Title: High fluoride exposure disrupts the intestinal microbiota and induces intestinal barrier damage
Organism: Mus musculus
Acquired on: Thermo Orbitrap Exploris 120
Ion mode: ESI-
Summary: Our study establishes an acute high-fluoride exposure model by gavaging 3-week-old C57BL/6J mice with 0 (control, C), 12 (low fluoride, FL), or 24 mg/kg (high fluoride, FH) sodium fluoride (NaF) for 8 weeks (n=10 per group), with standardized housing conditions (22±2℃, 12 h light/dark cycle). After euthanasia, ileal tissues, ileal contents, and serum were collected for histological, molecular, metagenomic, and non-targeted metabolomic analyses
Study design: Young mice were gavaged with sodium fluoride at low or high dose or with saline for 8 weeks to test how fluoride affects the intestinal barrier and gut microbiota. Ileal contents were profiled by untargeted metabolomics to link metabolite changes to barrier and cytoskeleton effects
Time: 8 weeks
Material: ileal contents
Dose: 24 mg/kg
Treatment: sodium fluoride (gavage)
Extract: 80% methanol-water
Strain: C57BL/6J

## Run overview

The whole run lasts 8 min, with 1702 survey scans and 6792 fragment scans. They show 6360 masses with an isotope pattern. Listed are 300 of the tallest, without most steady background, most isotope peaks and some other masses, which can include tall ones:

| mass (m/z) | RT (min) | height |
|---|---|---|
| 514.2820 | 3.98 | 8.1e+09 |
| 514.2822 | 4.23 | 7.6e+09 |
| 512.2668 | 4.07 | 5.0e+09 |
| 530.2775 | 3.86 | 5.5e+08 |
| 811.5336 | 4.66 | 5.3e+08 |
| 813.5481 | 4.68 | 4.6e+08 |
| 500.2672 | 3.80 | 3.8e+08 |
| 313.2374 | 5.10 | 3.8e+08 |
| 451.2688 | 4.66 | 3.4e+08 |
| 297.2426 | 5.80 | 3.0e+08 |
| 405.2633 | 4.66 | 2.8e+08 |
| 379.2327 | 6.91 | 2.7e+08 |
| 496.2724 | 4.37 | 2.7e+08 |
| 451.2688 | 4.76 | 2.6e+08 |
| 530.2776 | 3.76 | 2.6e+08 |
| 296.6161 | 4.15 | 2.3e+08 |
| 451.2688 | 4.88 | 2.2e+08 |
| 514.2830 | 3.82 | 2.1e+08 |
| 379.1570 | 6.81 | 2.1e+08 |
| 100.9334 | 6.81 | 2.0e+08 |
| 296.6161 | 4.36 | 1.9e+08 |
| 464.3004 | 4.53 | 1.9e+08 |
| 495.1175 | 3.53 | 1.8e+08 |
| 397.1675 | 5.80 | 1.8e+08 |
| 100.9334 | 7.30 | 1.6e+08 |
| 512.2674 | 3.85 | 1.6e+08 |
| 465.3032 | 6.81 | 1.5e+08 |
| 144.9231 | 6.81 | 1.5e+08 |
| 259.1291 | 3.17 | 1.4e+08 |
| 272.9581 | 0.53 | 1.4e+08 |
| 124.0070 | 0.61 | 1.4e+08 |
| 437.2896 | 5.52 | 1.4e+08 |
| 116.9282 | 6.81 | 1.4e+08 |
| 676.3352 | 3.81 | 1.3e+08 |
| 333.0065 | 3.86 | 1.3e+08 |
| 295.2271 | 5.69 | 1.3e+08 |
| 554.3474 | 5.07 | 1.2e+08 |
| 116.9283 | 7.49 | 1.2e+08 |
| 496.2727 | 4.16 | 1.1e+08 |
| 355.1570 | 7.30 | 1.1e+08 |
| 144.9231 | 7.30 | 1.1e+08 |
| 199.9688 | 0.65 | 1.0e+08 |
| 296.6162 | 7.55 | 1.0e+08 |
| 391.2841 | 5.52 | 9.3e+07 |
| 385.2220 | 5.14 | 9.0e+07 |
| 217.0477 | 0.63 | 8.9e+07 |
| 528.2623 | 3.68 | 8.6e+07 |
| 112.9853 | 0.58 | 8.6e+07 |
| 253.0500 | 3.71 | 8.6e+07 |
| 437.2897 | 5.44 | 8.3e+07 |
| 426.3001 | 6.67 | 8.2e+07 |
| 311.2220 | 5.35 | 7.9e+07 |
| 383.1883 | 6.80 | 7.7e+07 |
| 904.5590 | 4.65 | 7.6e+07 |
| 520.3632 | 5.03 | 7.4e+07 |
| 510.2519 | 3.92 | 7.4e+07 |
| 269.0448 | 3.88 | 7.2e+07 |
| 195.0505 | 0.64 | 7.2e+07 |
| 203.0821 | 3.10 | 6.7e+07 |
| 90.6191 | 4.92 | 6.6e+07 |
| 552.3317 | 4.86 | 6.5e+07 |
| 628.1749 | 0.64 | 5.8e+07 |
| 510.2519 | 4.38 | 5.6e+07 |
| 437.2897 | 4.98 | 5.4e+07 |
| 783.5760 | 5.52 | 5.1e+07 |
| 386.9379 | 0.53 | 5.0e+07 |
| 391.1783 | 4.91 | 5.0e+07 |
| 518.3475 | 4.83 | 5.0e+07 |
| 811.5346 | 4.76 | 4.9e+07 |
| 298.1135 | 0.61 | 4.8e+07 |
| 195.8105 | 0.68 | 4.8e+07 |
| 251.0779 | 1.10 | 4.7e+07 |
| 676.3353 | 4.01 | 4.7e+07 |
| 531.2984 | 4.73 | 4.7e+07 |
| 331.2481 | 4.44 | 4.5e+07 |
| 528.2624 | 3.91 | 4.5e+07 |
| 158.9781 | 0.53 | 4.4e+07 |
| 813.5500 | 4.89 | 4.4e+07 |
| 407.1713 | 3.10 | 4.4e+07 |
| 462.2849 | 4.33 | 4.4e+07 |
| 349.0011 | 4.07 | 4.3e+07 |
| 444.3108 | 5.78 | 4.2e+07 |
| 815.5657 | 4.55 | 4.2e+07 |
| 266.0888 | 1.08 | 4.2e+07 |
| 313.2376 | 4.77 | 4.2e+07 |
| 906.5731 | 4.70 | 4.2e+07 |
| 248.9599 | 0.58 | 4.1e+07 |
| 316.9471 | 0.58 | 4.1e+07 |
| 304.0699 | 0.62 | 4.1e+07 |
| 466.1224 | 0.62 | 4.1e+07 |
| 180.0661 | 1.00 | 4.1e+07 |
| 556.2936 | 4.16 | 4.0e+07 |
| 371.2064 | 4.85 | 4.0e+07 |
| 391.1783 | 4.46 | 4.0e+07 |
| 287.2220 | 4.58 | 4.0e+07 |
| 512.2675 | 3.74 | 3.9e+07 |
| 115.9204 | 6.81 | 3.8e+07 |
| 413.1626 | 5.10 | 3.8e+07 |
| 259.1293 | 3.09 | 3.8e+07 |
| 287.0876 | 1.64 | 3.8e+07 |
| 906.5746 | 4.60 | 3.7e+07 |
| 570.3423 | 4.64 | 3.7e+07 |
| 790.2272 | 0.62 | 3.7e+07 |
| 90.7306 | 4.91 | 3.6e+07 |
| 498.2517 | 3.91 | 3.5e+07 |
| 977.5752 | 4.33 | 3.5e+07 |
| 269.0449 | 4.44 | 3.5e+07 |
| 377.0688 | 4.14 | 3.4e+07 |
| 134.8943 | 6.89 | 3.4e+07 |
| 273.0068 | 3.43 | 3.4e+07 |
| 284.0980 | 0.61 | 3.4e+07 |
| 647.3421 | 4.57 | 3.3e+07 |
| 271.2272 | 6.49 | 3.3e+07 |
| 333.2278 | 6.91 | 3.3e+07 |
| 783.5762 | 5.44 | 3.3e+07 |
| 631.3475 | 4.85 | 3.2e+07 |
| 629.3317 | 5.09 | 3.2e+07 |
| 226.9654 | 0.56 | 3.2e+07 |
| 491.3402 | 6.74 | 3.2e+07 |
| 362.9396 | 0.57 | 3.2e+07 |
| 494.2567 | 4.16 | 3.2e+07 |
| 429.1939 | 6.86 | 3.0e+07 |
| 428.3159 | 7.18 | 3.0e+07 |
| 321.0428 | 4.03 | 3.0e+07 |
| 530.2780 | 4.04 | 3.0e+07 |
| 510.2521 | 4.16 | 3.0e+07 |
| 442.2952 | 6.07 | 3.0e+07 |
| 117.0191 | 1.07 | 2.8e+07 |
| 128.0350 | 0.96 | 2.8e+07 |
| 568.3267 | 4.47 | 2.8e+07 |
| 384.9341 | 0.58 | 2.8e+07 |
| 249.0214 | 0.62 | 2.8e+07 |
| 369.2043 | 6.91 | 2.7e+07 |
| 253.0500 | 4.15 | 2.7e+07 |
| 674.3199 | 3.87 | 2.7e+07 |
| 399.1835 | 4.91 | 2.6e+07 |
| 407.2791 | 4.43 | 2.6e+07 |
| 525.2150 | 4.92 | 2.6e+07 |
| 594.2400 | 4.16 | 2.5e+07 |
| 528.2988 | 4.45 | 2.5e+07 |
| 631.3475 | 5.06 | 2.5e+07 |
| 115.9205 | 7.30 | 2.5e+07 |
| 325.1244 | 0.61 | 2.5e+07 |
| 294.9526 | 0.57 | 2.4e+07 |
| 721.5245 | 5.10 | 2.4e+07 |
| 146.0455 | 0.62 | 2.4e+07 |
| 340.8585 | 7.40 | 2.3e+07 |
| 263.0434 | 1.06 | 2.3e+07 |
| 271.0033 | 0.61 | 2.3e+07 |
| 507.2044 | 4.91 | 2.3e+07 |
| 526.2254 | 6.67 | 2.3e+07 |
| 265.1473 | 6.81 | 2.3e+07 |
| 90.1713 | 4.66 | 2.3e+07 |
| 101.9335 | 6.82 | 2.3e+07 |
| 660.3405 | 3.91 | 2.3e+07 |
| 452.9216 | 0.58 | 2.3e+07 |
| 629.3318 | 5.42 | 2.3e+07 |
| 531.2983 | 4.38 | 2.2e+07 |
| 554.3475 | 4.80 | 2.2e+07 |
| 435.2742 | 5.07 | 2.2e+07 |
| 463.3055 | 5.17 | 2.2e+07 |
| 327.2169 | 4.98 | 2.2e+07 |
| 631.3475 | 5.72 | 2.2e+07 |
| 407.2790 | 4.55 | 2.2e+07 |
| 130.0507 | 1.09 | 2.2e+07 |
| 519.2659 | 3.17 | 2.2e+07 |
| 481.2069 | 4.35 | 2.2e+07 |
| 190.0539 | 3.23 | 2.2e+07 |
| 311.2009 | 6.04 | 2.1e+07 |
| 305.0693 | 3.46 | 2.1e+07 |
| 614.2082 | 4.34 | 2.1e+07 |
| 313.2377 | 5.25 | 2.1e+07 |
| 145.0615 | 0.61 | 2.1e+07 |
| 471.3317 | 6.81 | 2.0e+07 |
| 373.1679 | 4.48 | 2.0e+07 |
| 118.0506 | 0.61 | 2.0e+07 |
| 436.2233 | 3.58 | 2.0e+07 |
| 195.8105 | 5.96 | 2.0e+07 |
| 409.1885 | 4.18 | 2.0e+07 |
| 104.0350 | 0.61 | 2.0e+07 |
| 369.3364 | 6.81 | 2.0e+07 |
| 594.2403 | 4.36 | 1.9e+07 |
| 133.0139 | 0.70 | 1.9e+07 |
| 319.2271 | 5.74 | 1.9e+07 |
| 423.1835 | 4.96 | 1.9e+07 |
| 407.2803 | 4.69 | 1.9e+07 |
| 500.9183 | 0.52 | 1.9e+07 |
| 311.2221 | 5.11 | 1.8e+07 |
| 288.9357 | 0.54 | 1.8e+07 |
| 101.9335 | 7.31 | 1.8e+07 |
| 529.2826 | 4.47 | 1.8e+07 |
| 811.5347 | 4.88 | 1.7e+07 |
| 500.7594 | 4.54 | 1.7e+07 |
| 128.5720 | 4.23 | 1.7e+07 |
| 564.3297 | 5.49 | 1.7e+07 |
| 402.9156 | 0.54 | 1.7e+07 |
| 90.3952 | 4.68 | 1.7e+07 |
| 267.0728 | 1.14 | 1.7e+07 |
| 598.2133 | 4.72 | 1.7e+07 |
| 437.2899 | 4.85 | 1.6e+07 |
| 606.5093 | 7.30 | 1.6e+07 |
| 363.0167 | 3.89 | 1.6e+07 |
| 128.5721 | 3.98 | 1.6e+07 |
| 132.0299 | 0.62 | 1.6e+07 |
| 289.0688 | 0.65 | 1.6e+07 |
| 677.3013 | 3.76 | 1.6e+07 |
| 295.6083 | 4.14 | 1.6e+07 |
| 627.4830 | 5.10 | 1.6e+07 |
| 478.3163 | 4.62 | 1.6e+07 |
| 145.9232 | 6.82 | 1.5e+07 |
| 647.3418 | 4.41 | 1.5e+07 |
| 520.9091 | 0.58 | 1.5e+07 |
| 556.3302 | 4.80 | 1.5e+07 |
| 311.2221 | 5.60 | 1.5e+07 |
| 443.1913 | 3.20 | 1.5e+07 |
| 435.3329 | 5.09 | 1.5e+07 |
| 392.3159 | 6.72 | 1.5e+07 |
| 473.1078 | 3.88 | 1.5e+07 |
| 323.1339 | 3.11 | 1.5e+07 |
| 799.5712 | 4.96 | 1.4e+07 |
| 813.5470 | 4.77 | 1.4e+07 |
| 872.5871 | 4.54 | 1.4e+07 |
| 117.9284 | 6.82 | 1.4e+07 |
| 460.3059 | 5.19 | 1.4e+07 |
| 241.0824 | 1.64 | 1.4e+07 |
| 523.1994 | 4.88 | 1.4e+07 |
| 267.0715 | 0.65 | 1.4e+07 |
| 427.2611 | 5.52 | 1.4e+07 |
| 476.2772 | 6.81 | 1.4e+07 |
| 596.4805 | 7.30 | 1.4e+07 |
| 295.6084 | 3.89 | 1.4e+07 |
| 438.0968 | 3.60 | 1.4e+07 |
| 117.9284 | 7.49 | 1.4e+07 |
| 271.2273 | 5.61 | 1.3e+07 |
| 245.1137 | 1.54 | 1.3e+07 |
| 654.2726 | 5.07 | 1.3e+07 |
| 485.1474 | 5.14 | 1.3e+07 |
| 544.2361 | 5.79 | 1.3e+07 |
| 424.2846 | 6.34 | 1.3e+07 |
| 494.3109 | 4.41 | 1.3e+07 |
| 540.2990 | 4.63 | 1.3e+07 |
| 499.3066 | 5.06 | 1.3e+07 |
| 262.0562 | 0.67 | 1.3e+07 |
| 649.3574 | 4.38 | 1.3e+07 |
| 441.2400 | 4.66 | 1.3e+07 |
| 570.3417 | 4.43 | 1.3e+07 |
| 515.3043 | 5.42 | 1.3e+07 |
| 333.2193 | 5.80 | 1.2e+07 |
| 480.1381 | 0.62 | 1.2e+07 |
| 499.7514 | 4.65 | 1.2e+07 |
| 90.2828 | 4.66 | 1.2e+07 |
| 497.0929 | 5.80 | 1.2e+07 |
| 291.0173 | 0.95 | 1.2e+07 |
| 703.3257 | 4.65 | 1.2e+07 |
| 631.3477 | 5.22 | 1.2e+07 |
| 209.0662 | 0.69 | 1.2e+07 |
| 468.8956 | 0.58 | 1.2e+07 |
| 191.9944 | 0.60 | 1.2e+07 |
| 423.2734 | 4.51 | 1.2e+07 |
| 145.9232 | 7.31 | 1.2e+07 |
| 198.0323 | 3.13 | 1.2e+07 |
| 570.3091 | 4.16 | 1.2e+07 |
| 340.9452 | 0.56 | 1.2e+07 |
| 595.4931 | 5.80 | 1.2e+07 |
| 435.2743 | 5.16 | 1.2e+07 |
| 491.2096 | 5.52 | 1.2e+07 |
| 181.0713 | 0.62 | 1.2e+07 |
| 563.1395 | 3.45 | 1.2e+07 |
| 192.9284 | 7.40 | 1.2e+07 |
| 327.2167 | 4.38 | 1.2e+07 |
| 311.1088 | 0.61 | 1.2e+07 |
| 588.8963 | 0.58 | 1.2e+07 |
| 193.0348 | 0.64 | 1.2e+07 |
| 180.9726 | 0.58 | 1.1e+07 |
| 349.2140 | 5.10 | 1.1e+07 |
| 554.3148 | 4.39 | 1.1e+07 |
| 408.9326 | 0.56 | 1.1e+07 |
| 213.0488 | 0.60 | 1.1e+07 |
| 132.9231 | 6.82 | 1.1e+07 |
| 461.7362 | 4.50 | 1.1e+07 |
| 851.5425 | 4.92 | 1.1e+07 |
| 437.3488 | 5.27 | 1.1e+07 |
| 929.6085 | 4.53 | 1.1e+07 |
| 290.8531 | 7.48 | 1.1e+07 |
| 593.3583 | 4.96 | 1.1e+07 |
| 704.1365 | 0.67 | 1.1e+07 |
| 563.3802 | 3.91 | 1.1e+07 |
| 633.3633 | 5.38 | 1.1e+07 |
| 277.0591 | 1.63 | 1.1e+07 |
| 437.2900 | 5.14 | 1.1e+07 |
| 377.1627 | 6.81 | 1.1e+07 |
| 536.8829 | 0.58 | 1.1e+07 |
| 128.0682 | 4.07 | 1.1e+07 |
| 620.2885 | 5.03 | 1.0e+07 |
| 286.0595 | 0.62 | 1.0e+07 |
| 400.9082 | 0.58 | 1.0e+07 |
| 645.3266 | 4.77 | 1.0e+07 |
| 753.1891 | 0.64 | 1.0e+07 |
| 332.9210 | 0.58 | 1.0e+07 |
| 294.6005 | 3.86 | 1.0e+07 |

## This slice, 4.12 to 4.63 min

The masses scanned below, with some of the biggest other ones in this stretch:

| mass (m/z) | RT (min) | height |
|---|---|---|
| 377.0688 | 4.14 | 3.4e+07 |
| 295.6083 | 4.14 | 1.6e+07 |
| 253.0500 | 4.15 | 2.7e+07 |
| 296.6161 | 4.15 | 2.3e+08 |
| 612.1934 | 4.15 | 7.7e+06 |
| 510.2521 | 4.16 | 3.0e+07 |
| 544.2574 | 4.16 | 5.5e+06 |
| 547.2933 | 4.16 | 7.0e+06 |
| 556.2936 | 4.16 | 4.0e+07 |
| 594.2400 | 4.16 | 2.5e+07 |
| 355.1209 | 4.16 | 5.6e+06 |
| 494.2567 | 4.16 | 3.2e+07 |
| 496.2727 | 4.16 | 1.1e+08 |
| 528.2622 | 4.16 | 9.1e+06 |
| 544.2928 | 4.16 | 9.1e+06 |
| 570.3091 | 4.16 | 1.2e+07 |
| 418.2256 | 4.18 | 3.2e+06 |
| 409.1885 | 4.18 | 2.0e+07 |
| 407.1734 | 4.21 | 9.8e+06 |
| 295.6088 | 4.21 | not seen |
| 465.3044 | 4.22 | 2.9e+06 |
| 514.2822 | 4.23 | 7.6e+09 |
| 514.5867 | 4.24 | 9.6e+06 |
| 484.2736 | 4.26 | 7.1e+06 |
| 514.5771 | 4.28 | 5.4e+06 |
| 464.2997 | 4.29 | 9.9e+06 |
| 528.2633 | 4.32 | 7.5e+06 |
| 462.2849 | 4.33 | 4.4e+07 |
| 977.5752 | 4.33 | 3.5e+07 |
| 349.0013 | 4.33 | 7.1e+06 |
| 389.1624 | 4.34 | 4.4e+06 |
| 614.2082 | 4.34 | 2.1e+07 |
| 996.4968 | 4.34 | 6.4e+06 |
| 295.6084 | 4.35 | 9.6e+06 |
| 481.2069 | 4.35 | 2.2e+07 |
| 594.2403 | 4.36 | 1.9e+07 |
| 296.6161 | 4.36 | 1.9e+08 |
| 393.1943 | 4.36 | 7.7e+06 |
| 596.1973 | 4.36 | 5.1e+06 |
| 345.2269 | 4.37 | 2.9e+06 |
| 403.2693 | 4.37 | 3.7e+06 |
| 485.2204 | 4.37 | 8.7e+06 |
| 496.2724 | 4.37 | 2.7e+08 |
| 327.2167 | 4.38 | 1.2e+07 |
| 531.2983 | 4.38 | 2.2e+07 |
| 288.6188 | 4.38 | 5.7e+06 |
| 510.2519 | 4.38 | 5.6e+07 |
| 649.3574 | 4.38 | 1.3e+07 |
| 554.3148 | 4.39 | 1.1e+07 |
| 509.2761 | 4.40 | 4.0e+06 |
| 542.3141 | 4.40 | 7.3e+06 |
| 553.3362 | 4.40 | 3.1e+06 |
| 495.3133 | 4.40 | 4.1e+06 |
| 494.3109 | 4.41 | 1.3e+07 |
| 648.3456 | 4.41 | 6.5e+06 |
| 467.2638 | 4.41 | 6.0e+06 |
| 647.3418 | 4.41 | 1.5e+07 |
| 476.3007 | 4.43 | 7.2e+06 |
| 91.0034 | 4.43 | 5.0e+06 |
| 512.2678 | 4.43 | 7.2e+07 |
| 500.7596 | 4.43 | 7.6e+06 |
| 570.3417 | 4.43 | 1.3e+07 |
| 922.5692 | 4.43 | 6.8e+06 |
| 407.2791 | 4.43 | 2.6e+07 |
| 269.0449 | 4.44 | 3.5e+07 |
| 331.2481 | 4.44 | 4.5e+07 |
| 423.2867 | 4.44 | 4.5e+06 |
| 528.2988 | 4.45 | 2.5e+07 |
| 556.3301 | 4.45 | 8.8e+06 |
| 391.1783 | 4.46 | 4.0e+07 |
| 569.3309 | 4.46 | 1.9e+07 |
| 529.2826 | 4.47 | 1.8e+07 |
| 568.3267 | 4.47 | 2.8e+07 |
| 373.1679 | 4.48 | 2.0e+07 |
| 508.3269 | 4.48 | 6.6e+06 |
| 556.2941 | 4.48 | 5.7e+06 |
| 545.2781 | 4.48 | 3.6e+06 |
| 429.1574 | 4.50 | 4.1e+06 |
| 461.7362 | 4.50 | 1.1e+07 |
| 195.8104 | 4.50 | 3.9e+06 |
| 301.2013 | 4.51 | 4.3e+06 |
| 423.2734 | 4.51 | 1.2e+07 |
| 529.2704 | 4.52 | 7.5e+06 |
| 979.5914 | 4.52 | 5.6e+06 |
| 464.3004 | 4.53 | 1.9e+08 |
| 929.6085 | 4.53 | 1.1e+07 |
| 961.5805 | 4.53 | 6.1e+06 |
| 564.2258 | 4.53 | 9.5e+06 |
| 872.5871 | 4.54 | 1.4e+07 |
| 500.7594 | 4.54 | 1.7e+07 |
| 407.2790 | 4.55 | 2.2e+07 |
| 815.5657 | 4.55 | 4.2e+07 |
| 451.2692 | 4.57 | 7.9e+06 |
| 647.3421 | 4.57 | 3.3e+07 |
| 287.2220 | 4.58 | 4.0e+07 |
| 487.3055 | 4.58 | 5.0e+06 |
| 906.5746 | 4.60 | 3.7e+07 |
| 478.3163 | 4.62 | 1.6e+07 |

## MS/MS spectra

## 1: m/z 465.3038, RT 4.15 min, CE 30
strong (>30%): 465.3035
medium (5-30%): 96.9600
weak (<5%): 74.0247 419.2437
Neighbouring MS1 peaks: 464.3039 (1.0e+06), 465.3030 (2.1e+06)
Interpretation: Tentatively cholesterol sulfate, CC(C)CCCC(C)C1CCC2C3CC=C4CC(OS(=O)(=O)O)CCC4(C)C3CCC12C or a related isomer (C27H46O4S, [M-H]-). Class: Steroids and steroid derivatives.
Annotated peaks:
m/z 465.3035 C27H45O4S- precursor
m/z 96.9600 HO4S-
Structure candidates for C27H46O4S [M-H]-, most likely first:
cholesterol sulfate, CC(C)CCCC(C)C1CCC2C3CC=C4CC(OS(=O)(=O)O)CCC4(C)C3CCC12C (0.41)
CC(C)CCCC(C)C1CCC2C3CC=C4C(OS(=O)(=O)O)CCCC4(C)C3CCC12C (0.10)
CC(CCC(C)(C)C)C1CCC2C3CC=C4CC(OS(=O)(=O)O)CCC4(C)C3CCC12C (0.07)
CC(C)CCCC(C)C1CC2C3CC=C4CC(OS(=O)(=O)O)CCC4(C)C3CCC2(C)C1 (0.05)
CCCCCCCCC1CCC2C3CC=C4CC(OS(=O)(=O)O)CCC4(C)C3CCC12C (0.03)
none of these (0.34)

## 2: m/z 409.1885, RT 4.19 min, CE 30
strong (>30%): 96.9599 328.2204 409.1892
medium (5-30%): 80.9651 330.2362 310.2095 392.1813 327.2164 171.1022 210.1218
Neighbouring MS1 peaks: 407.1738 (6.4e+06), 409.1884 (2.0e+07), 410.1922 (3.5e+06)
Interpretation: C18H33O8S-; most likely C18H34O8S as [M-H]-. No structure assigned. Class: Fatty Acyls. A better scan would help confirm this.
Annotated peaks:
m/z 409.1892 C18H33O8S- precursor
m/z 327.2164 C18H31O5- (H2O3S lost)
m/z 171.1022 C9H15O3-
m/z 96.9599 HO4S-
m/z 80.9651 HO3S-
Structure candidates for C18H34O8S [M-H]-, most likely first:
CCCCCC(O)C(CC(=O)C(O)CCCCCCCC(=O)O)S(=O)(=O)O (in silico) (0.12)
CCCCCC1OC1CC(O)C(CCCCCCCC(=O)OO)S(=O)(=O)O (0.03)
none of these (0.85)

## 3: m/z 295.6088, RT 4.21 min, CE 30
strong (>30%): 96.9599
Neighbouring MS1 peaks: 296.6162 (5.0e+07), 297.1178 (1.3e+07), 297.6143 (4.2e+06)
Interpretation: Likely inorganic or metal-containing ion.

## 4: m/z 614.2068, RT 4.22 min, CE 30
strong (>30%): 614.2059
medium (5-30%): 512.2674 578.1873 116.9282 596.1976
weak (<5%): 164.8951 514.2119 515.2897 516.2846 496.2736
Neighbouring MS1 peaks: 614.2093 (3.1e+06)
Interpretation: Tentative composition C26H41NNaO10S2-. This ion alone may not settle the call.

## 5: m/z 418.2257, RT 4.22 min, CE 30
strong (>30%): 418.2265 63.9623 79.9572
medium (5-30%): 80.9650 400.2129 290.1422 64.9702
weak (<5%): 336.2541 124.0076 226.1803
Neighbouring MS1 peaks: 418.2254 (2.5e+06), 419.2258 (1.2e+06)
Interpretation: C20H36NO6S-; most likely C20H37NO6S as [M-H]-. No structure assigned.
Annotated peaks:
m/z 418.2265 C20H36NO6S- precursor
m/z 336.2541 C20H34NO3- (H2O3S lost)
m/z 290.1422 C13H24NO4S- (C7H12O2 lost)
m/z 226.1803 C13H24NO2- (C7H12O4S lost)
m/z 124.0076 C2H6NO3S-
m/z 80.9650 HO3S-
m/z 64.9702 HO2S-

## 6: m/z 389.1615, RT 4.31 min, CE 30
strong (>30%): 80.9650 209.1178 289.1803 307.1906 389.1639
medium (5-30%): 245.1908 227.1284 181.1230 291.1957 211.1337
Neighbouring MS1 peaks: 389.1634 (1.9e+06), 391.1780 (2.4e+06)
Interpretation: Tentative composition C18H29O7S-. This ion alone may not settle the call.
Annotated peaks:
m/z 389.1639 C18H29O7S- precursor
m/z 307.1906 C18H27O4- (H2O3S lost)
m/z 291.1957 C18H27O3- (H2O4S lost)
m/z 289.1803 C18H25O3-
m/z 245.1908 C17H25O- (CH4O6S lost)
m/z 227.1284 C12H19O4- (C6H10O3S lost)
m/z 211.1337 C12H19O3- (C6H10O4S lost)
m/z 209.1178 C12H17O3- (C6H12O4S lost)
m/z 181.1230 C11H17O2-
m/z 80.9650 HO3S-

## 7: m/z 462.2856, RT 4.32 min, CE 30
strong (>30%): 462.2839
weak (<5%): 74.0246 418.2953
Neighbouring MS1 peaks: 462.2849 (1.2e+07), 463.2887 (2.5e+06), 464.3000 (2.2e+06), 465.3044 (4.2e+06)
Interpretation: C26H40NO6-; most likely C26H41NO6 as [M-H]-. No structure assigned. Class: Steroids and steroid derivatives.
Annotated peaks:
m/z 462.2839 C26H40NO6- precursor
m/z 418.2953 C25H40NO4- (CO2 lost)
m/z 74.0246 C2H4NO2-

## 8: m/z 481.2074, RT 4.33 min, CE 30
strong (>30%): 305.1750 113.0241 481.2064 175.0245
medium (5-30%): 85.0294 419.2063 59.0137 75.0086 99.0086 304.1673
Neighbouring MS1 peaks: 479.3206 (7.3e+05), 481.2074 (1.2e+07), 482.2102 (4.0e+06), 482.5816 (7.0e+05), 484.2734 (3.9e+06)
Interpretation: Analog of estriol 3-glucuronide (CC12CCC3c4ccc(OC5OC(C(=O)O)C(O)C(O)C5O)cc4CCC3C1CC(O)C2O); mass difference +18.0106, +H2O. That gives C24H33O10-. Likely change: water added: a hydrated form, or a less dehydrated ion of the same compound.
Annotated peaks:
m/z 481.2064 C24H33O10- precursor
m/z 305.1750 C18H25O4- (C6H8O6 lost)
m/z 175.0245 C6H7O6-
m/z 113.0241 C5H5O3-
m/z 99.0086 C4H3O3-
m/z 85.0294 C4H5O2-
m/z 75.0086 C2H3O3-
m/z 59.0137 C2H3O2-

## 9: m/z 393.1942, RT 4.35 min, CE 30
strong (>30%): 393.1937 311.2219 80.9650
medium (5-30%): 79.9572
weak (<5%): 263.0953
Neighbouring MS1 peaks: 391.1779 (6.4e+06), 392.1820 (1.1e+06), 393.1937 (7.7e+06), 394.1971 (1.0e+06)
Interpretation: Composition C18H33O7S-; not identified further.
Annotated peaks:
m/z 393.1937 C18H33O7S- precursor
m/z 311.2219 C18H31O4- (H2O3S lost)
m/z 263.0953 C11H19O5S- (C7H14O2 lost)
m/z 80.9650 HO3S-

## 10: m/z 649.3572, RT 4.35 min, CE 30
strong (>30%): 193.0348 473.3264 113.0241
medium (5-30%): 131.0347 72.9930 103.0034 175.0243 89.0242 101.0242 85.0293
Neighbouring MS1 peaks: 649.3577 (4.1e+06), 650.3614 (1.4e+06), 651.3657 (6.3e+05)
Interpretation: C35H53O11-; most likely C35H54O11 as [M-H]-. No structure assigned.
Annotated peaks:
m/z 473.3264 C29H45O5- (C6H8O6 lost)
m/z 193.0348 C6H9O7-
m/z 175.0243 C6H7O6-
m/z 131.0347 C5H7O4-
m/z 113.0241 C5H5O3-
m/z 103.0034 C3H3O4-
m/z 101.0242 C4H5O3-
m/z 89.0242 C3H5O3-
m/z 85.0293 C4H5O2-
m/z 72.9930 C2HO3-

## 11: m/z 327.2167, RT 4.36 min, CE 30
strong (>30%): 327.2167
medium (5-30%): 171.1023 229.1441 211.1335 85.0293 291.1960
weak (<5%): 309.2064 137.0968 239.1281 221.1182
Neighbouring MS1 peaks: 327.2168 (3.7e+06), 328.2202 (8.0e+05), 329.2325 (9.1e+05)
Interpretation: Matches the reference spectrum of FA 18:2;O3: C18H32O5, ion [M-H]-. The places of the oxygens and of any double bond are not determined. Compound class: fatty acid.
Annotated peaks:
m/z 327.2167 C18H31O5- precursor
m/z 291.1960 C18H27O3- (2 H2O lost)
m/z 239.1281 C13H19O4- (C5H12O lost)
m/z 229.1441 C12H21O4- (C6H10O lost)
m/z 211.1335 C12H19O3- (C6H12O2 lost)
m/z 171.1023 C9H15O3- (C9H16O2 lost)
m/z 137.0968 C9H13O- (C9H18O4 lost)
m/z 85.0293 C4H5O2-

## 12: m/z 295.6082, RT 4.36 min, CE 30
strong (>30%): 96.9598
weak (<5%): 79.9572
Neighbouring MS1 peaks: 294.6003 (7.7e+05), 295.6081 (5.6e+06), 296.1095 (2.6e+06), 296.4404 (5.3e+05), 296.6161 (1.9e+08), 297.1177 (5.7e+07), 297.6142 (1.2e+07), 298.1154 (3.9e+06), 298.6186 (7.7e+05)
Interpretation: Likely inorganic or metal-containing ion.

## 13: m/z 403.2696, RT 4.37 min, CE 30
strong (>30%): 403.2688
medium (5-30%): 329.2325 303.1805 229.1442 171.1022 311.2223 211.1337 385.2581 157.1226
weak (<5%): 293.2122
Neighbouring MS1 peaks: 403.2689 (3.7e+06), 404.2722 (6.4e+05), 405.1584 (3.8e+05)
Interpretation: Composition C21H39O7-; not identified further. Class: Fatty Acyls.
Annotated peaks:
m/z 403.2688 C21H39O7- precursor
m/z 385.2581 C21H37O6- (H2O lost)
m/z 329.2325 C18H33O5- (C3H6O2 lost)
m/z 311.2223 C18H31O4- (C3H8O3 lost)
m/z 303.1805 C15H27O6- (C6H12O lost)
m/z 293.2122 C18H29O3-
m/z 229.1442 C12H21O4- (C9H18O3 lost)
m/z 211.1337 C12H19O3- (C9H20O4 lost)
m/z 171.1022 C9H15O3-
m/z 157.1226 C9H17O2-

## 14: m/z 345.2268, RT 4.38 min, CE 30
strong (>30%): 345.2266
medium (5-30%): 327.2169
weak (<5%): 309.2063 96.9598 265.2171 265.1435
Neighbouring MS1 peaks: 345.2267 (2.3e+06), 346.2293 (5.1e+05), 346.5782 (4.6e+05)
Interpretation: C18H33O6-; most likely C18H34O6 as [M-H]-. No structure assigned. Class: Fatty Acyls.
Annotated peaks:
m/z 345.2266 C18H33O6- precursor
m/z 327.2169 C18H31O5- (H2O lost)
m/z 309.2063 C18H29O4- (2 H2O lost)
m/z 265.2171 C17H29O2- (CH4O4 lost)
m/z 265.1435 C15H21O4-
Structure candidates for C18H34O6 [M-H]-, most likely first:
Phloionic acid, O=C(O)CCCCCCCC(O)C(O)CCCCCCCC(=O)O (0.23)
O=C(O)CCCCCCCCC(O)C(O)CCCCCCC(=O)O (in silico) (0.05)
13-(2,3-dihydroxycyclopentyl)-6,7-dihydroxytridecanoic acid, O=C(O)CCCCC(O)C(O)CCCCCCC1CCC(O)C1O (0.04)
O=C(O)CCCCCCCCCC(O)C(O)CCCCCC(=O)O (in silico) (0.03)
none of these (0.65)

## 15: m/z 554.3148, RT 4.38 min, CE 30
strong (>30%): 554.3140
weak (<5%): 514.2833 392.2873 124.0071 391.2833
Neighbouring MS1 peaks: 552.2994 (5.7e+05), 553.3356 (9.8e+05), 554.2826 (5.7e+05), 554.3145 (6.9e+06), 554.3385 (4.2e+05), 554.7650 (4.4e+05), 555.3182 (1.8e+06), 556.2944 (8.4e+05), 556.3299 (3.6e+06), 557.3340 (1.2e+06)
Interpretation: C29H48NO7S-; most likely C29H49NO7S as [M-H]-. No structure assigned. A better scan would help confirm this.
Annotated peaks:
m/z 554.3140 C29H48NO7S- precursor
m/z 514.2833 C26H44NO7S- (C3H4 lost)
m/z 391.2833 C24H39O4- (C5H9NO3S lost)
m/z 124.0071 C2H6NO3S-

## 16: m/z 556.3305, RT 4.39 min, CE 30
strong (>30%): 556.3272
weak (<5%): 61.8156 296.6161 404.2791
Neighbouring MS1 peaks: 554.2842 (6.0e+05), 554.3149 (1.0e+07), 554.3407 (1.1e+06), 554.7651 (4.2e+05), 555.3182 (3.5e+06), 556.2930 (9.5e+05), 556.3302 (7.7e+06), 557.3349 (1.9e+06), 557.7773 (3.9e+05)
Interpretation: Tentative composition C29H50NO7S-. This ion alone may not settle the call.

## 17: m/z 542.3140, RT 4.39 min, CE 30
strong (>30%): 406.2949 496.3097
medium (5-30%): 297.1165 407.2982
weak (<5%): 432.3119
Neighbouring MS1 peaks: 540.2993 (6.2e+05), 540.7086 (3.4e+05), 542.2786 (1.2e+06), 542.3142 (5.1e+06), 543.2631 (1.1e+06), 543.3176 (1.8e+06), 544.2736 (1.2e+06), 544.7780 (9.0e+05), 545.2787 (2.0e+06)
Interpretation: Composition C28H48NO7S-; not identified further. Class: Steroids and steroid derivatives.
Annotated peaks:
m/z 496.3097 C27H46NO5S- (CH2O2 lost)
m/z 432.3119 C26H42NO4- (C2H6O3S lost)
m/z 406.2949 C24H40NO4- (C4H8O3S lost)
m/z 297.1165 C15H21O4S-

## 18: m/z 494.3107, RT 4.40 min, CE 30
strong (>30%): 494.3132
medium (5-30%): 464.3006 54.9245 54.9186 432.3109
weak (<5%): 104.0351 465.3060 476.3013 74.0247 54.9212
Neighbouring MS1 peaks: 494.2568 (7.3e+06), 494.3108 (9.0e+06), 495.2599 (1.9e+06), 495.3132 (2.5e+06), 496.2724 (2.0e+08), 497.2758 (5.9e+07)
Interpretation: [M-H]- of C27H45NO7; probably Ser-CA, CC(CCC(=O)NC(CO)C(=O)O)C1CCC2C3C(O)CC4CC(O)CCC4(C)C3CC(O)C12C or a near isomer. Class: Steroids and steroid derivatives.
Annotated peaks:
m/z 494.3132 C27H44NO7- precursor
m/z 476.3013 C27H42NO6- (H2O lost)
m/z 464.3006 C26H42NO6- (CH2O lost)
m/z 432.3109 C26H42NO4- (CH2O3 lost)
m/z 104.0351 C3H6NO3-
m/z 74.0247 C2H4NO2-

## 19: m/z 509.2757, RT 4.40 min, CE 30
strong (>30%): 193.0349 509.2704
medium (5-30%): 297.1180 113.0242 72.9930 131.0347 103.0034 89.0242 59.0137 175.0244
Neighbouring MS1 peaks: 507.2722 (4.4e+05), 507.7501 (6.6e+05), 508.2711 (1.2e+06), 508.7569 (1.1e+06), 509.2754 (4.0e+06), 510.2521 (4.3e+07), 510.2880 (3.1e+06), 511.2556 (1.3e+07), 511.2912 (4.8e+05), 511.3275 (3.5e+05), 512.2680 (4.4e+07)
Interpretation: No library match. Ranked ion formulas (unconfirmed): C27H41O9-, score 0.32. Fragments with one fitting formula: 131.0347 C5H7O4-, 113.0242 C5H5O3-, 103.0034 C3H3O4-, 89.0242 C3H5O3-, 72.9930 C2HO3-, 59.0137 C2H3O2-. Often a marker: 113.0242 (hexuronic acid or hexose fragment); isomers are possible.

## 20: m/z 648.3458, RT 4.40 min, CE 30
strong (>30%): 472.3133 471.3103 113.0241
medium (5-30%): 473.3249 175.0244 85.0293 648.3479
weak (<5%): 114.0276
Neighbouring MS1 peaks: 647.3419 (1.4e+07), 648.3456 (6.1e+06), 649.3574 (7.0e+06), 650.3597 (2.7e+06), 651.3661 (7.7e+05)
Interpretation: C35H51O11-; most likely C35H52O11 as [M-H]-. No structure assigned. The selected precursor is its M+1 isotope peak.

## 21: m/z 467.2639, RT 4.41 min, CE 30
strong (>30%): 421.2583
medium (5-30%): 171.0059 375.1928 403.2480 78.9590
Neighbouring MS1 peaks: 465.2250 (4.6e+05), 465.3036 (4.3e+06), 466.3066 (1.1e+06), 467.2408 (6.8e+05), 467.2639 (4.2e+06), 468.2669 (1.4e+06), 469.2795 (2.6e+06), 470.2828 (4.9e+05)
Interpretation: Composition C25H39O8-; not identified further. Class: Steroids and steroid derivatives.
Annotated peaks:
m/z 421.2583 C24H37O6- (CH2O2 lost)
m/z 403.2480 C24H35O5- (CH2O2 + H2O lost)

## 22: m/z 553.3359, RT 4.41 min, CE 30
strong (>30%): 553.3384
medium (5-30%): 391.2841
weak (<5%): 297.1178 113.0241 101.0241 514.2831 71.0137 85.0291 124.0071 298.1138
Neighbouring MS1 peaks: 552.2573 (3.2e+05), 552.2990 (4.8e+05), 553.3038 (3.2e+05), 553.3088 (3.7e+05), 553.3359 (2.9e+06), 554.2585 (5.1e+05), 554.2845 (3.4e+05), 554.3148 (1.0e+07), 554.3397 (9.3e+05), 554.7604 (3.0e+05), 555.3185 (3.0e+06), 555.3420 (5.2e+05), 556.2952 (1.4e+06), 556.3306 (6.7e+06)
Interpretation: C30H49O9-; most likely C30H50O9 as [M-H]-. No structure assigned.
Annotated peaks:
m/z 553.3384 C30H49O9- precursor
m/z 391.2841 C24H39O4- (C6H10O5 lost)
m/z 297.1178 C11H21O9-
m/z 113.0241 C5H5O3-
m/z 101.0241 C4H5O3-
m/z 85.0291 C4H5O2-
m/z 71.0137 C3H3O2-
Structure candidates for C30H50O9 [M-H]-, most likely first:
CC(CCC(=O)O)C1CCC2C3CC(OC4OC(CO)C(O)C(O)C4O)C4CC(O)CCC4(C)C3CCC12C (0.19)
CC(CCC(=O)O)C1CCC2C3CCC4CC(OC5OC(CO)C(O)C(O)C5O)CCC4(C)C3CC(O)C12C (0.12)
chenodeoxycholic acid-3-O-glucoside, CC(CCC(=O)O)C1CCC2C3C(O)CC4CC(OC5OC(CO)C(O)C(O)C5O)CCC4(C)C3CCC12C (0.04)
none of these (0.65)

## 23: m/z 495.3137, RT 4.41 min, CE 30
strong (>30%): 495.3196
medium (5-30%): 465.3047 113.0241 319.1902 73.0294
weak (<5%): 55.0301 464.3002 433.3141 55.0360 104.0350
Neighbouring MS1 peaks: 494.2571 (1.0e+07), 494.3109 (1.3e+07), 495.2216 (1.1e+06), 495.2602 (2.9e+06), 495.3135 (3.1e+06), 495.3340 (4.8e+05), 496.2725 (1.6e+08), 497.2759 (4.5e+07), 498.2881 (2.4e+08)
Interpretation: Composition C27H44NO7-; not identified further. Class: Steroids and steroid derivatives. The selected precursor is its M+1 isotope peak. The spectrum may be mixed.

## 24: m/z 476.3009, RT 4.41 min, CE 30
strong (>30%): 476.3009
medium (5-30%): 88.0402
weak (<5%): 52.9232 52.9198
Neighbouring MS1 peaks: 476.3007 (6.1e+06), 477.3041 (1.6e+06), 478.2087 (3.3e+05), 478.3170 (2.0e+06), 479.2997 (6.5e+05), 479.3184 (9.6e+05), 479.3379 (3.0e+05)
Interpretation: C27H42NO6-; most likely C27H43NO6 as [M-H]-. No structure assigned. Class: Steroids and steroid derivatives.
Annotated peaks:
m/z 476.3009 C27H42NO6- precursor
m/z 88.0402 C3H6NO2-
Structure candidates for C27H43NO6 [M-H]-, most likely first:
CC(NC(=O)CCC(C)C1CCC2C3C(O)CC4CC(O)CCC4(C)C3CC(=O)C12C)C(=O)O (in silico) (0.09)
CC(CCC(=O)N(C)CC(=O)O)C1CCC2C3C(O)CC4CC(=O)CCC4(C)C3CC(O)C12C (in silico) (0.03)
CC(NC(=O)CCC(C)C1CCC2C3C(=O)C(O)C4CC(O)CCC4(C)C3CCC12C)C(=O)O (in silico) (0.03)
none of these (0.85)

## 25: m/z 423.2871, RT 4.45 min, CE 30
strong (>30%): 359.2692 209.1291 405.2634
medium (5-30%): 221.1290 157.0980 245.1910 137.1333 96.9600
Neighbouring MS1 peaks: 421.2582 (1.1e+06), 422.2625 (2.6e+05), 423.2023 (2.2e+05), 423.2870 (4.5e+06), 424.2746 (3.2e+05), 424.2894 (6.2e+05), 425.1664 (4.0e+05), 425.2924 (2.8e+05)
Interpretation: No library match. Formula: undetermined. Fragments with one fitting formula: 157.0980 C7H13N2O2-, 137.1333 C10H17-.

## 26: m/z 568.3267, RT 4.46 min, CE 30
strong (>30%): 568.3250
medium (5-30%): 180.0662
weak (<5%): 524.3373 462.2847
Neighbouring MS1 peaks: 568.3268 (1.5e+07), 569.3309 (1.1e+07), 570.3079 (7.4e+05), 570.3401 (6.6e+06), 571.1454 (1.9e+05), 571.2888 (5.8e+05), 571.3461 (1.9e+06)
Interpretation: C33H46NO7-; most likely C33H47NO7 as [M-H]-. No structure assigned. Class: Steroids and steroid derivatives.
Annotated peaks:
m/z 568.3250 C33H46NO7- precursor
m/z 524.3373 C32H46NO5- (CO2 lost)
m/z 462.2847 C26H40NO6- (C7H6O lost)
m/z 180.0662 C9H10NO3-
Structure candidates for C33H47NO7 [M-H]-, most likely first:
CC(CCC(=O)NC(Cc1ccc(O)cc1)C(=O)O)C1CCC2C3C(O)CC4CC(O)CCC4(C)C3CC(=O)C12C (in silico) (0.10)
CC(CCC(=O)NC(Cc1ccc(O)cc1)C(=O)O)C1CCC2C3C(=O)C(O)C4CC(O)CCC4(C)C3CCC12C (in silico) (0.05)
none of these (0.85)

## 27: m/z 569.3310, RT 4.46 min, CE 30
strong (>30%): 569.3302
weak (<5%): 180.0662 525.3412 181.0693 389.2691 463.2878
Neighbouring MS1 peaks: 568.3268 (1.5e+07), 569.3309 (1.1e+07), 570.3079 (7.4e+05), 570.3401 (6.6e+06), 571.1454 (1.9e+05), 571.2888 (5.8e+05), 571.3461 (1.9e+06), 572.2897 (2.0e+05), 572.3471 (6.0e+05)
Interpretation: C33H46NO7-; most likely C33H47NO7 as [M-H]-. No structure assigned. Class: Steroids and steroid derivatives. The selected precursor is its M+1 isotope peak.

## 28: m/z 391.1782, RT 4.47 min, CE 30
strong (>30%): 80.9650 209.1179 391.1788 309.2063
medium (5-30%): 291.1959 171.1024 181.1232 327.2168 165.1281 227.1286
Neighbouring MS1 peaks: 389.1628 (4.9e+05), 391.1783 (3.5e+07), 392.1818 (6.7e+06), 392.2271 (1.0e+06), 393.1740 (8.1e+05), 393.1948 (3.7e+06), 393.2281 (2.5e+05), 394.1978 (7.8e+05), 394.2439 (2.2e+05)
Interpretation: Composition C18H31O7S-; not identified further.
Annotated peaks:
m/z 391.1788 C18H31O7S- precursor
m/z 327.2168 C18H31O5- (O2S lost)
m/z 309.2063 C18H29O4- (H2O3S lost)
m/z 291.1959 C18H27O3-
m/z 227.1286 C12H19O4- (C6H12O3S lost)
m/z 209.1179 C12H17O3- (C6H14O4S lost)
m/z 181.1232 C11H17O2-
m/z 171.1024 C9H15O3-
m/z 165.1281 C11H17O-
m/z 80.9650 HO3S-

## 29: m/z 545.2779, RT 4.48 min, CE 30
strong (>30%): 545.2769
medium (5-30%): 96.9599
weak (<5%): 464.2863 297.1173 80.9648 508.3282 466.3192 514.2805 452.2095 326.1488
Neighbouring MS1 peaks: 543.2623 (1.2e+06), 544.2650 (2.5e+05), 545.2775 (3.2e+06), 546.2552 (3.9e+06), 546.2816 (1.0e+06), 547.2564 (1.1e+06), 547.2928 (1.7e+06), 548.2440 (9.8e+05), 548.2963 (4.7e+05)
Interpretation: Composition C27H45O9S-; not identified further. A better scan would help confirm this.

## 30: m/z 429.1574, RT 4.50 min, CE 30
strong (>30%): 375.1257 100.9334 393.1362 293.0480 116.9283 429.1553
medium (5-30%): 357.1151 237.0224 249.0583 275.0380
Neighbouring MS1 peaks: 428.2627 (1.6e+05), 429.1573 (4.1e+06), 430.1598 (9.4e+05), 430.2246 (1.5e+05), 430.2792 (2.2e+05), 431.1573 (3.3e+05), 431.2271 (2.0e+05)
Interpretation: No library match. Formula: undetermined. Precursor loses 2 H2O to 393.1362, 3 H2O to 375.1257.

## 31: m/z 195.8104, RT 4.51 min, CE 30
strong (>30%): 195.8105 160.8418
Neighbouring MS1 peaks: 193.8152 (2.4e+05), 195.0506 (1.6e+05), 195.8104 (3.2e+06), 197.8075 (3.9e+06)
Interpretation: Likely inorganic or metal-containing ion.

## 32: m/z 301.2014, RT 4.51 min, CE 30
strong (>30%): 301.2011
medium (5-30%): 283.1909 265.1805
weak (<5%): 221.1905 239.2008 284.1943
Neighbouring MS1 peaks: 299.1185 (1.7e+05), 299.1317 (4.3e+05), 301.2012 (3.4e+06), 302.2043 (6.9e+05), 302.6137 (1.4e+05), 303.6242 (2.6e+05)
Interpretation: C16H29O5-; most likely C16H30O5 as [M-H]-. No structure assigned. Class: Fatty Acyls.
Annotated peaks:
m/z 301.2011 C16H29O5- precursor
m/z 283.1909 C16H27O4- (H2O lost)
m/z 265.1805 C16H25O3- (2 H2O lost)
m/z 239.2008 C15H27O2- (CH2O3 lost)
m/z 221.1905 C15H25O- (CH4O4 lost)
Structure candidates for C16H30O5 [M-H]-, most likely first:
5-hydroxyhexadecanedioic acid, O=C(O)CCCCCCCCCCC(O)CCCC(=O)O (0.10)
4-hydroxyhexadecanedioic acid, O=C(O)CCCCCCCCCCCC(O)CCC(=O)O (0.04)
xi-8-Hydroxyhexadecanedioic acid, O=C(O)CCCCCCCC(O)CCCCCCC(=O)O (0.04)
O=C(O)CCCCCCCCCC(O)CCCCC(=O)O (in silico) (0.04)
xi-7-Hydroxyhexadecanedioic acid, O=C(O)CCCCCCCCC(O)CCCCCC(=O)O (0.03)
none of these (0.75)

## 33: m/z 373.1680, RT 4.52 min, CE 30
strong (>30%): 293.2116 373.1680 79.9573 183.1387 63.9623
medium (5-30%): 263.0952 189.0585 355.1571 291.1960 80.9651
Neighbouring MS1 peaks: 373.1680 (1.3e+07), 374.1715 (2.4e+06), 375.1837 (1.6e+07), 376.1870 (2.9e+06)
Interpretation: C18H29O6S-; most likely C18H30O6S as [M-H]-. No structure assigned.
Annotated peaks:
m/z 373.1680 C18H29O6S- precursor
m/z 355.1571 C18H27O5S- (H2O lost)
m/z 293.2116 C18H29O3- (SO3 lost)
m/z 291.1960 C18H27O3- (H2O3S lost)
m/z 263.0952 C11H19O5S- (C7H10O lost)
m/z 189.0585 C8H13O3S- (C10H16O3 lost)
m/z 183.1387 C11H19O2- (C7H10O4S lost)
m/z 80.9651 HO3S-

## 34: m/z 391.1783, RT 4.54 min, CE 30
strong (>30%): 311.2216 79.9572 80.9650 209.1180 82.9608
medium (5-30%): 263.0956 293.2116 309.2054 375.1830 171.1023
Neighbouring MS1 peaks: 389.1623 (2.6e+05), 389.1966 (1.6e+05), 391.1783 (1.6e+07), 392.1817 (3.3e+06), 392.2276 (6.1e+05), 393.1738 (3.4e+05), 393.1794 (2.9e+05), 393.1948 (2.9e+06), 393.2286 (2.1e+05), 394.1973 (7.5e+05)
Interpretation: Tentative composition C18H31O7S-. This ion alone may not settle the call.
Annotated peaks:
m/z 311.2216 C18H31O4- (SO3 lost)
m/z 293.2116 C18H29O3- (H2O4S lost)
m/z 263.0956 C11H19O5S- (C7H12O2 lost)
m/z 209.1180 C12H17O3- (C6H14O4S lost)
m/z 171.1023 C9H15O3-
m/z 80.9650 HO3S-

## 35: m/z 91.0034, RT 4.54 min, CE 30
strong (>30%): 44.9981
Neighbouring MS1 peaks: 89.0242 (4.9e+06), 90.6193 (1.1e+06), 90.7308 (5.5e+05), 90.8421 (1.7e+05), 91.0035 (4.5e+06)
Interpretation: Composition C2H3O4-; not identified further. A better scan would help confirm this.
Annotated peaks:
m/z 44.9981 CHO2- (CH2O2 lost)

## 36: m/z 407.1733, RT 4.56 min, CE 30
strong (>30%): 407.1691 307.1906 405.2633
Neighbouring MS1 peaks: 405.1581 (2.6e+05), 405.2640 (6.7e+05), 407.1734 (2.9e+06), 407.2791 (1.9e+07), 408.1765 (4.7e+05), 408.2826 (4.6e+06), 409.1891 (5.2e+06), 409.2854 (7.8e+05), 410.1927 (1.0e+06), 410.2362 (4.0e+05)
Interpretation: C18H31O8S-; most likely C18H32O8S as [M-H]-. No structure assigned. A better scan would help confirm this. The spectrum may be mixed.
Annotated peaks:
m/z 407.1691 C18H31O8S- precursor
m/z 307.1906 C18H27O4-

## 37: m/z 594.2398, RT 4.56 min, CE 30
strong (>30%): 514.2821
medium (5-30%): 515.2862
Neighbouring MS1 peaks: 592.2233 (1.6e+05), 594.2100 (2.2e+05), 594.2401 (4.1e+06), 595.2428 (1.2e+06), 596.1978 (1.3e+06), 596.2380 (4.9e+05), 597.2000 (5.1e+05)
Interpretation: C26H44NO10S2-; most likely C26H45NO10S2 as [M-H]-. No structure assigned. Class: Steroids and steroid derivatives.
Annotated peaks:
m/z 514.2821 C26H44NO7S- (SO3 lost)
Structure candidates for C26H45NO10S2 [M-H]-, most likely first:
CC(CCC(=O)NCCS(=O)(=O)O)C1CCC2C3C(OS(=O)(=O)O)CC4CC(O)CCC4(C)C3CC(O)C12C (0.12)
CC(CCC(=O)NCCS(=O)(=O)O)C1CCC2C3C(OS(=O)(=O)O)C(O)C4CC(O)CCC4(C)C3CCC12C (0.10)
3-Sulfocholyltaurine, CC(CCC(=O)NCCS(=O)(=O)O)C1CCC2C3C(O)CC4CC(OS(=O)(=O)O)CCC4(C)C3CC(O)C12C (0.10)
none of these (0.68)

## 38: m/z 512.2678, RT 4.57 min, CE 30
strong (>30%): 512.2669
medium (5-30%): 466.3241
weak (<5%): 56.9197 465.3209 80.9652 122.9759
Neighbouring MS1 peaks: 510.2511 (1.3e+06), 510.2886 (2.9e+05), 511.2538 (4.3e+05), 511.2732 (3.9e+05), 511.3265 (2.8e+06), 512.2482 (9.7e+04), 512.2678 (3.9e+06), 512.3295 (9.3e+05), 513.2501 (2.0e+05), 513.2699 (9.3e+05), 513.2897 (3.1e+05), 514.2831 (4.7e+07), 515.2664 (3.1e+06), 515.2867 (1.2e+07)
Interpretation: Tentative composition C26H42NO7S-. May be an in-source fragment.

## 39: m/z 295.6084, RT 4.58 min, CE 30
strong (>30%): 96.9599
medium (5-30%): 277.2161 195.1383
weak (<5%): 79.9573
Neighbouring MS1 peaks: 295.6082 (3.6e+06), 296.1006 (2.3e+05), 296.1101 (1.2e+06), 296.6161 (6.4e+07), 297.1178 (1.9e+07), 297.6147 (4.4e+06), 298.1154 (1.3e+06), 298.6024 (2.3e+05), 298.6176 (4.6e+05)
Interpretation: Likely inorganic or metal-containing ion.

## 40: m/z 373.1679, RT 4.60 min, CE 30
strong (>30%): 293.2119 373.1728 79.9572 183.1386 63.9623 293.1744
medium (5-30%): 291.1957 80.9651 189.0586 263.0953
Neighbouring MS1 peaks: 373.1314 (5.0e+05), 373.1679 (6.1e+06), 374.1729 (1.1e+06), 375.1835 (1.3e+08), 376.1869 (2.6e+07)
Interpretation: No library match. Ranked ion formulas (unconfirmed): C18H29O6S-, score 0.89. If right, neutral C18H30O6S, [M-H]-. Assuming C18H29O6S-: fragment formulas: 293.2119 C18H29O3-, 293.1744 C17H25O4-, 291.1957 C18H27O3-, 263.0953 C11H19O5S-, 189.0586 C8H13O3S-, 183.1386 C11H19O2-, 80.9651 HO3S-. Precursor loses SO3 to 293.2119.

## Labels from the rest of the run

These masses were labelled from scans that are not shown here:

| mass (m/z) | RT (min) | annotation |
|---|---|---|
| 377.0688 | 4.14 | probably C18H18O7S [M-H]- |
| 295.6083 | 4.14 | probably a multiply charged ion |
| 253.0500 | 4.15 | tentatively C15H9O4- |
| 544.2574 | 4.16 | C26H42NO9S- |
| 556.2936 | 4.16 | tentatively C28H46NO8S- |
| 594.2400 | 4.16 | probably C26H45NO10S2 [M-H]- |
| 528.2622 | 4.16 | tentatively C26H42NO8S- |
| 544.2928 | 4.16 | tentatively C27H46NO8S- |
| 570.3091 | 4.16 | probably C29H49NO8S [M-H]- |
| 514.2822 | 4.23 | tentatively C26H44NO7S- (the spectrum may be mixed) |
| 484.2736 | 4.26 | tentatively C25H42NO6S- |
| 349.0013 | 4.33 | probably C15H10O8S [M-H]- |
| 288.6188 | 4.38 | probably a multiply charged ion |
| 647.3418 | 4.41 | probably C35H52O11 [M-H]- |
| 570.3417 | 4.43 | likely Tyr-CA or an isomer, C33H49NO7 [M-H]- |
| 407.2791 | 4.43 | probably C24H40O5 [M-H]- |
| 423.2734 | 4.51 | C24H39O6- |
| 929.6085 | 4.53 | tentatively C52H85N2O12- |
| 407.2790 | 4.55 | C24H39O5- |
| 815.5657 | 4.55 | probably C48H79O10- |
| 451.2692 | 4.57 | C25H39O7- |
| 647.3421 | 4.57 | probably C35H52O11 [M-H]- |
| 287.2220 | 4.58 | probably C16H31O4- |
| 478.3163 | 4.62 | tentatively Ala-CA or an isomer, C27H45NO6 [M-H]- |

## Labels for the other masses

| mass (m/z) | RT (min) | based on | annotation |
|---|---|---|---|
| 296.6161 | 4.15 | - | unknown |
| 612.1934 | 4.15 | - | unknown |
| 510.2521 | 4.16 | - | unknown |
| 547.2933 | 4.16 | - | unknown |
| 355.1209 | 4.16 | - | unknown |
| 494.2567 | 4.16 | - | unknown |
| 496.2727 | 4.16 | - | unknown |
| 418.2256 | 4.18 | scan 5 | probably C20H37NO6S [M-H]- |
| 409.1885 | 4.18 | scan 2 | probably C18H34O8S [M-H]- |
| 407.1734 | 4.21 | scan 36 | probably C18H32O8S [M-H]- (the spectrum may be mixed) |
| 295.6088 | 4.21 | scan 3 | probably an inorganic or metal-containing ion (not in the survey scan, so doubtful) |
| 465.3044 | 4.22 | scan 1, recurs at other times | tentatively cholesterol sulfate or an isomer, C27H46O4S [M-H]- (perhaps background, or a peak's tail) |
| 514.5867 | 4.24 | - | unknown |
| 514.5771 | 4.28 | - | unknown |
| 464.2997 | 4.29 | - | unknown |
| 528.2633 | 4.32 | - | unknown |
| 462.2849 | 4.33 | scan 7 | probably C26H41NO6 [M-H]- |
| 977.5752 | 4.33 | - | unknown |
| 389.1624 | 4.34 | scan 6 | tentatively C18H29O7S- |
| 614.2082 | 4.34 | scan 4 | tentatively C26H41NNaO10S2- |
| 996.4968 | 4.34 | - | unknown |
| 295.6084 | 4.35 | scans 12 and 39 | probably an inorganic or metal-containing ion |
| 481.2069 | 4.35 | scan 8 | C24H33O10- |
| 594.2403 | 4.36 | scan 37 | probably C26H45NO10S2 [M-H]- |
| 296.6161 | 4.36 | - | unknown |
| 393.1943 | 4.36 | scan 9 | C18H33O7S- |
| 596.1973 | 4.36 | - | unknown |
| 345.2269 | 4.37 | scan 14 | probably C18H34O6 [M-H]- |
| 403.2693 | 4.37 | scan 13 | C21H39O7- |
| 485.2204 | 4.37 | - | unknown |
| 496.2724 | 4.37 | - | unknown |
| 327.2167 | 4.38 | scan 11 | putatively FA 18:2;O3, C18H32O5 [M-H]- |
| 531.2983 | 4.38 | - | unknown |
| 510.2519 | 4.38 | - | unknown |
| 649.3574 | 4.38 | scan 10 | probably C35H54O11 [M-H]- |
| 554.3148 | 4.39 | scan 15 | probably C29H49NO7S [M-H]- |
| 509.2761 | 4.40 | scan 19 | unknown |
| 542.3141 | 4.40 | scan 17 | C28H48NO7S- |
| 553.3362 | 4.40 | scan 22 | probably C30H50O9 [M-H]- |
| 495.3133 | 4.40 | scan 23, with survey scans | probably an isotope peak of 494.3109 |
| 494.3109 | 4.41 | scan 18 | likely Ser-CA or an isomer, C27H45NO7 [M-H]- |
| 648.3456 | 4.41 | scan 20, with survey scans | probably an isotope peak of 647.3418 |
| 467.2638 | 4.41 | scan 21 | C25H39O8- |
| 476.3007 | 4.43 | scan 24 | probably C27H43NO6 [M-H]- |
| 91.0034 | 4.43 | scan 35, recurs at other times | probably C2H3O4- (perhaps background, or a peak's tail) |
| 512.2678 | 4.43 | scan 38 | tentatively C26H42NO7S- |
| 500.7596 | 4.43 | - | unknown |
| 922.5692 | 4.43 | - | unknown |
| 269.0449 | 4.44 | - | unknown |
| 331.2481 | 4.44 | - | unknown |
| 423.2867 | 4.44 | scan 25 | unknown |
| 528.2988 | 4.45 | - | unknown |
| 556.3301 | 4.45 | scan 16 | tentatively C29H50NO7S- |
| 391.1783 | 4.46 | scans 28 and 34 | C18H31O7S- |
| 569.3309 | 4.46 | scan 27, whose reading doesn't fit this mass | unknown |
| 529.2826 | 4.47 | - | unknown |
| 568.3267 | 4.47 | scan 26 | probably C33H47NO7 [M-H]- |
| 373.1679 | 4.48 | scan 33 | probably C18H30O6S [M-H]- |
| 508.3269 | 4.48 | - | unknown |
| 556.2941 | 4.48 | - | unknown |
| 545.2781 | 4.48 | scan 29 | probably C27H45O9S- |
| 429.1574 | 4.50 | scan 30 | unknown |
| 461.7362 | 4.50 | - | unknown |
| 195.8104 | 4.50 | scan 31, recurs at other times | probably an inorganic or metal-containing ion (perhaps background, or a peak's tail) |
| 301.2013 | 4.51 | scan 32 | probably C16H30O5 [M-H]- |
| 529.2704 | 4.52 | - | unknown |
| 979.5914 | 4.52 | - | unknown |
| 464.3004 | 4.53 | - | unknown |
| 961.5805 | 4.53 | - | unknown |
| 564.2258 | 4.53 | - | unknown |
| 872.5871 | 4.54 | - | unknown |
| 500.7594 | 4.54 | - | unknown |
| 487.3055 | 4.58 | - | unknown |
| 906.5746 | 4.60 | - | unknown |